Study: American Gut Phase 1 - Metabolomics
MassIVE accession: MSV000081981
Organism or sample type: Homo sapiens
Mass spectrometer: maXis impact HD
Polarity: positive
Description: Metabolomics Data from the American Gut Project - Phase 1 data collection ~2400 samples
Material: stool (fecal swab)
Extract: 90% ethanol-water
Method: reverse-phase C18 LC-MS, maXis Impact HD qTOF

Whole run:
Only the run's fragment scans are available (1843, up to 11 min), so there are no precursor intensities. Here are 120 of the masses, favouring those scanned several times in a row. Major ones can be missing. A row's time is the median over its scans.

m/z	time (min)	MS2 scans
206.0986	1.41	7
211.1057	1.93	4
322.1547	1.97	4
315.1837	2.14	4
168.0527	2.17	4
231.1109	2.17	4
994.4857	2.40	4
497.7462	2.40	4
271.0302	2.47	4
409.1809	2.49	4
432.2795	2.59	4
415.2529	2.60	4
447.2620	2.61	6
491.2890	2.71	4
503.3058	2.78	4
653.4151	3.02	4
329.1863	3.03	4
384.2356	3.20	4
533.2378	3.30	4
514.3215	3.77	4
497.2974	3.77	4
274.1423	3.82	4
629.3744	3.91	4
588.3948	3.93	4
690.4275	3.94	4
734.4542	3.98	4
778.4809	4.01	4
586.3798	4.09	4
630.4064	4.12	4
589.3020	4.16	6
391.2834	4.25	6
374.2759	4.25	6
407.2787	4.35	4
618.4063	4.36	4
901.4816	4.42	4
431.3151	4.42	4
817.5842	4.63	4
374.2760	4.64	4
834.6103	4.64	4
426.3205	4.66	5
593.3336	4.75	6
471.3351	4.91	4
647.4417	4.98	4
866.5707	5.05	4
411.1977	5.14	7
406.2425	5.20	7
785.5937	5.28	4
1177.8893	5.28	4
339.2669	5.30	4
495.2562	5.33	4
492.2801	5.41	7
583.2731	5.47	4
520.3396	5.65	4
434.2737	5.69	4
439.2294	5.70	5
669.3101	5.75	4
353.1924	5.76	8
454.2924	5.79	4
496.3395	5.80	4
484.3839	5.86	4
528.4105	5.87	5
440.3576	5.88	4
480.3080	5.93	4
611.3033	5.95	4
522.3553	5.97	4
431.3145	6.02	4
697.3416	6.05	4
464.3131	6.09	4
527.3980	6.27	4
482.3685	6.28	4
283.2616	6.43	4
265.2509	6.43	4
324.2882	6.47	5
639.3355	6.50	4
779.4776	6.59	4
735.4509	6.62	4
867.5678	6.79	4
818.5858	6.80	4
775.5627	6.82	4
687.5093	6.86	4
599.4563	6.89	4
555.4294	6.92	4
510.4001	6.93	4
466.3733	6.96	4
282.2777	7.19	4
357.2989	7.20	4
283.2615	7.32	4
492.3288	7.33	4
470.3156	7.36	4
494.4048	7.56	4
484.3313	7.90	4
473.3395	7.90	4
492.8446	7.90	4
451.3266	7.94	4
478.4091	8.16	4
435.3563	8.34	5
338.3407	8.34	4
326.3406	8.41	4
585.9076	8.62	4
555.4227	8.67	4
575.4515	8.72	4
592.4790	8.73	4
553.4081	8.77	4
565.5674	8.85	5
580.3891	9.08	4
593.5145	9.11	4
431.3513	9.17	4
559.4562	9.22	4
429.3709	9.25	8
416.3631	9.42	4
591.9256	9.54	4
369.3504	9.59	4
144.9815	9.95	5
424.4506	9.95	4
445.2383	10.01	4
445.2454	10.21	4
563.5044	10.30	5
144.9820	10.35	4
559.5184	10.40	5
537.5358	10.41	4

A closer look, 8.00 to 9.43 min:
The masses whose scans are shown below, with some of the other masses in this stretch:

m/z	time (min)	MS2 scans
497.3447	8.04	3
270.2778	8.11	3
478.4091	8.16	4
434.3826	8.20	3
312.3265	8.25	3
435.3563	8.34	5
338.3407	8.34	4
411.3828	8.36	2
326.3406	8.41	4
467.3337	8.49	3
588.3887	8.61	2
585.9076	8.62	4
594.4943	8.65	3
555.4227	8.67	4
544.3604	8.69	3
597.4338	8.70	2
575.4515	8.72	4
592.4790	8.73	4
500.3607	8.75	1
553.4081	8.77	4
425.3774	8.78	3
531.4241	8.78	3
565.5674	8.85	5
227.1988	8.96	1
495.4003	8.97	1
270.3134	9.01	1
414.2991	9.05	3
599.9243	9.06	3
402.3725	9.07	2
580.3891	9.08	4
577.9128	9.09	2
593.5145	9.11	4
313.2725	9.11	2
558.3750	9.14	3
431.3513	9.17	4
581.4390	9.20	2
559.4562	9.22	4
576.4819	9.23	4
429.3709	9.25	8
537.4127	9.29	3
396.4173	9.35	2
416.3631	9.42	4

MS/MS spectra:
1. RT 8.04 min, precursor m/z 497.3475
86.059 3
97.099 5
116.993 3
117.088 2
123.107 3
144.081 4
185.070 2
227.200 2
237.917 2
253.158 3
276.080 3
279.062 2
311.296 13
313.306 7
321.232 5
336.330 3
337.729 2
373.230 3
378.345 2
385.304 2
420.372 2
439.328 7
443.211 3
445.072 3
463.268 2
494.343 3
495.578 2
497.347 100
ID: Best ion formula, uncertain: C26H50NaO7+. Another ion of the same compound would help confirm this.

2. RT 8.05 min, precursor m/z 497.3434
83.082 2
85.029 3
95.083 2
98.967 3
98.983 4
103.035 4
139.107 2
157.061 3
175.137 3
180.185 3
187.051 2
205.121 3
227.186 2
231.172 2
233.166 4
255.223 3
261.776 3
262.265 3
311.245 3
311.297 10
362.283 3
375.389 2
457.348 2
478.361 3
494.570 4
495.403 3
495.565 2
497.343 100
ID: Best ion formula, uncertain: C28H49O7+. This scan alone may not settle the call.

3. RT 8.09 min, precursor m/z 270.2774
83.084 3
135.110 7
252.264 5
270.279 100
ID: Best ion formula, uncertain: C17H36NO+.
Fragment ions:
- 83.084 C6H11+ (loss of C11H25NO)
- 252.264 C17H34N+ (loss of H2O)
- 270.279 C17H36NO+ precursor

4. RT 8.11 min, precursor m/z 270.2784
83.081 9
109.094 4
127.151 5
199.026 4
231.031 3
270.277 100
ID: Best ion formula, uncertain: C17H36NO+. This scan alone may not settle the call.

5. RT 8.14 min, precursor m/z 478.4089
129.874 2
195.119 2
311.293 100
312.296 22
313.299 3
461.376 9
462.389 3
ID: The ion is C26H56NO6+. Much of the strong signal is not assigned to this ion.

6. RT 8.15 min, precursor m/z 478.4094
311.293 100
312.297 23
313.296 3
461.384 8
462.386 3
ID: The ion is C26H56NO6+. Much of the strong signal is not assigned to this ion.

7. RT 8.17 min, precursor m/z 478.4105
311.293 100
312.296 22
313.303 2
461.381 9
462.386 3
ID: The ion is C26H56NO6+. Much of the strong signal is not assigned to this ion.

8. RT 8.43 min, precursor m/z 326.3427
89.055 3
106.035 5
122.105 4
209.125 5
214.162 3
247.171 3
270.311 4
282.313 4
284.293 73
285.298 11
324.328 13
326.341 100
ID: C21H44NO+; most likely C21H43NO as [M+H]+. No structure assigned. Class: Fatty Acyls.
Possible structures for C21H43NO [M+H]+ (probability):
- N-propan-2-yloctadecanamide, CCCCCCCCCCCCCCCCCC(=O)NC(C)C: 33%
- 16-methyl-N-propan-2-ylheptadecanamide, CC(C)CCCCCCCCCCCCCCC(=O)NC(C)C: 3%
- none of these: 64%
Fragment ions:
- 270.311 C18H40N+ (loss of C3H4O)
- 282.313 C19H40N+ (loss of C2H4O)
- 284.293 C18H38NO+ (loss of C3H6)
- 326.341 C21H44NO+ precursor

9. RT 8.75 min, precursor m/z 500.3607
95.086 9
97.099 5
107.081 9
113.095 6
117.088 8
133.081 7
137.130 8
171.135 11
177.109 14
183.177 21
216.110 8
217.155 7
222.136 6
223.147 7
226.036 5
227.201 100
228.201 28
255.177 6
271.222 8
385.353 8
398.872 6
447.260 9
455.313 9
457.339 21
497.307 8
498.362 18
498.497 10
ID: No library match. No formula scored well. By mass alone: 97.099 C7H13+, 95.086 C7H11+.

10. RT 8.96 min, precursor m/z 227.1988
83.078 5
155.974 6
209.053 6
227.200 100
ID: The ion is C14H27O2+. This scan alone may not settle the call.

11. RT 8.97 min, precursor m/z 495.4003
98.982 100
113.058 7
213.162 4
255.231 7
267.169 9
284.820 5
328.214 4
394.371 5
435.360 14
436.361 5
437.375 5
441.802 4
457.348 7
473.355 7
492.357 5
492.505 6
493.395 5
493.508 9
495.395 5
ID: Best ion formula, uncertain: C26H57NO5P+. What was isolated is the M+1 isotope of that ion.

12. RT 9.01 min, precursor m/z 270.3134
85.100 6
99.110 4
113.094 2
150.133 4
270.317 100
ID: Best ion formula, uncertain: C18H40N+.

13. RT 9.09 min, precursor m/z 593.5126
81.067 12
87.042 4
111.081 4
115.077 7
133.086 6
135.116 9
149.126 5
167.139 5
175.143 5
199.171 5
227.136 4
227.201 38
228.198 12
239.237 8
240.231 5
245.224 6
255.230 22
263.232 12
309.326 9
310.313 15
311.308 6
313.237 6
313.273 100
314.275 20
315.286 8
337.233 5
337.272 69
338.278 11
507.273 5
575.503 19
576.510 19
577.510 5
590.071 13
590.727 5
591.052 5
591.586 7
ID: C37H69O5+; most likely C37H68O5 as [M+H]+. No structure assigned. Class: Glycerolipids.
Fragment ions:
- 111.081 C7H11O+
- 135.116 C10H15+
- 227.201 C14H27O2+
- 239.237 C16H31O+
- 245.224 C18H29+
- 255.230 C16H31O2+
- 313.237 C18H33O4+
- 313.273 C19H37O3+
- 315.286 C19H39O3+
- 337.233 C20H33O4+
- 337.272 C21H37O3+
- 575.503 C37H67O4+ (loss of H2O)

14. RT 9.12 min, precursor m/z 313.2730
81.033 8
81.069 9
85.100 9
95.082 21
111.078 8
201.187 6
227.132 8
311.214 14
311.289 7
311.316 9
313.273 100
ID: Best ion formula, uncertain: C19H37O3+. Possibly formed in the source.

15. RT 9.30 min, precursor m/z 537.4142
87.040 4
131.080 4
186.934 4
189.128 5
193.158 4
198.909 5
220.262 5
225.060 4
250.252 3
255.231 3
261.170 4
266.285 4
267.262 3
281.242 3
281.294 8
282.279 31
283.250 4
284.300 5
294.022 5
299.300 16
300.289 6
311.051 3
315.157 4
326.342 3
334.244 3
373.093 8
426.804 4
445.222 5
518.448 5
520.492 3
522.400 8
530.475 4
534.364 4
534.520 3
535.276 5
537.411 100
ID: Best ion formula, uncertain: C30H58NaO6+. Another ion of the same compound would help confirm this.

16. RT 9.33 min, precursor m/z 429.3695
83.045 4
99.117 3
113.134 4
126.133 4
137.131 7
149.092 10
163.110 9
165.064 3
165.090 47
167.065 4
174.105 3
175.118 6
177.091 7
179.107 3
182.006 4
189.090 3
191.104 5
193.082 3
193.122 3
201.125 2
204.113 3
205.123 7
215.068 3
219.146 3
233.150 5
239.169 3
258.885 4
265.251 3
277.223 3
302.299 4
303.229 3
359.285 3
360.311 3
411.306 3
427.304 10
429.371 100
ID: Best ion formula, uncertain: C29H49O2+.
Fragment ions:
- 99.117 C7H15+
- 137.131 C10H17+
- 163.110 C11H15O+
- 165.090 C10H13O2+
- 177.091 C11H13O2+
- 179.107 C11H15O2+
- 189.090 C12H13O2+
- 191.104 C12H15O2+
- 193.122 C12H17O2+
- 201.125 C14H17O+
- 205.123 C13H17O2+
- 233.150 C15H21O2+ (loss of C14H28)
- 265.251 C18H33O+ (loss of C11H16O)
- 303.229 C20H31O2+ (loss of C9H18)
- 429.371 C29H49O2+ precursor

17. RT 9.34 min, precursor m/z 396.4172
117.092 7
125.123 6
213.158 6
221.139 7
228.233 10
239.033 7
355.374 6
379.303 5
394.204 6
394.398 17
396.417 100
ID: Best ion formula, uncertain: C26H54NO+. This scan alone may not settle the call.

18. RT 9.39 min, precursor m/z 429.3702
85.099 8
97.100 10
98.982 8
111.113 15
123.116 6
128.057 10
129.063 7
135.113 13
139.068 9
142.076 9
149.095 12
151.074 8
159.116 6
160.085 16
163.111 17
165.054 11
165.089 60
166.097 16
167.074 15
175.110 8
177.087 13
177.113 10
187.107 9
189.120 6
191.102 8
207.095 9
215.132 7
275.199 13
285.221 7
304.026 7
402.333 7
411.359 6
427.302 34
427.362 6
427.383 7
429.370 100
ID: Best ion formula, uncertain: C29H49O2+.

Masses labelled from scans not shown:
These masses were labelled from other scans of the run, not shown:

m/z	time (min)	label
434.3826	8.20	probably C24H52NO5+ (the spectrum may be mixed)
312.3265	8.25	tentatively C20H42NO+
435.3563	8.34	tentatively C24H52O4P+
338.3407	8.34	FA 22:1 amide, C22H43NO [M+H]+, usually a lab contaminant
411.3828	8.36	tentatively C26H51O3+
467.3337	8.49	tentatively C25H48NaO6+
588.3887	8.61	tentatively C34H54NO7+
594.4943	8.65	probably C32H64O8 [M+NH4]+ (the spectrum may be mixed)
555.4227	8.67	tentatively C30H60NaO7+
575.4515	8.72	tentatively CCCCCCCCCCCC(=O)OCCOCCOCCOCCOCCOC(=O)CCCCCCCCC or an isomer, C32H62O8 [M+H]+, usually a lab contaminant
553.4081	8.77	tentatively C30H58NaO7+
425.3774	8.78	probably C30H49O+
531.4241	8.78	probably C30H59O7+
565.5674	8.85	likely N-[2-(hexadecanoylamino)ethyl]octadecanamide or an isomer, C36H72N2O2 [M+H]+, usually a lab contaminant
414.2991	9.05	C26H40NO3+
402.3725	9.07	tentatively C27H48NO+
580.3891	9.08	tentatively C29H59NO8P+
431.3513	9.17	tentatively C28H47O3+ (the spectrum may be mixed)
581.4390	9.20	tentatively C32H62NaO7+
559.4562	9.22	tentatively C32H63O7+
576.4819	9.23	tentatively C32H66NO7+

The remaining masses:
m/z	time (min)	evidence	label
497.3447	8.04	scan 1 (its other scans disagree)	tentatively C26H50NaO7+
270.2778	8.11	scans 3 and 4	tentatively C17H36NO+
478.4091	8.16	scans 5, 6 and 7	probably C26H56NO6+ (the spectrum may be mixed)
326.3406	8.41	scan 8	probably C21H43NO [M+H]+
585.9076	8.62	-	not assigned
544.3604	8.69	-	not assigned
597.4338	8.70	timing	probably [M+Na]+ of the molecule that gives 575.4515 (C32H62O8), usually a lab contaminant
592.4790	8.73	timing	probably [M+NH4]+ of the molecule that gives 575.4515 (C32H62O8), usually a lab contaminant
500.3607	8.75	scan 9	not assigned
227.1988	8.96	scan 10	probably C14H27O2+
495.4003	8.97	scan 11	perhaps an isotope peak of C26H57NO5P+
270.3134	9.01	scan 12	tentatively C18H40N+
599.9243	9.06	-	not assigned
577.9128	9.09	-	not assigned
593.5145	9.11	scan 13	probably C37H68O5 [M+H]+
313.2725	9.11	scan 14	tentatively C19H37O3+
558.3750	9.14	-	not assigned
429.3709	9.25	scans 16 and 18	tentatively C29H49O2+
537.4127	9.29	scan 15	tentatively C30H58NaO6+
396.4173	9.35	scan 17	tentatively C26H54NO+
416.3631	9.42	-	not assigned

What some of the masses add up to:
- At 8.72 min, 3 masses probably come from one molecule, tentatively CCCCCCCCCCCC(=O)OCCOCCOCCOCCOCCOC(=O)CCCCCCCCC or an isomer (C32H62O8), usually a lab contaminant: 575.4515 [M+H]+, 597.4338 [M+Na]+ and 592.4790 [M+NH4]+.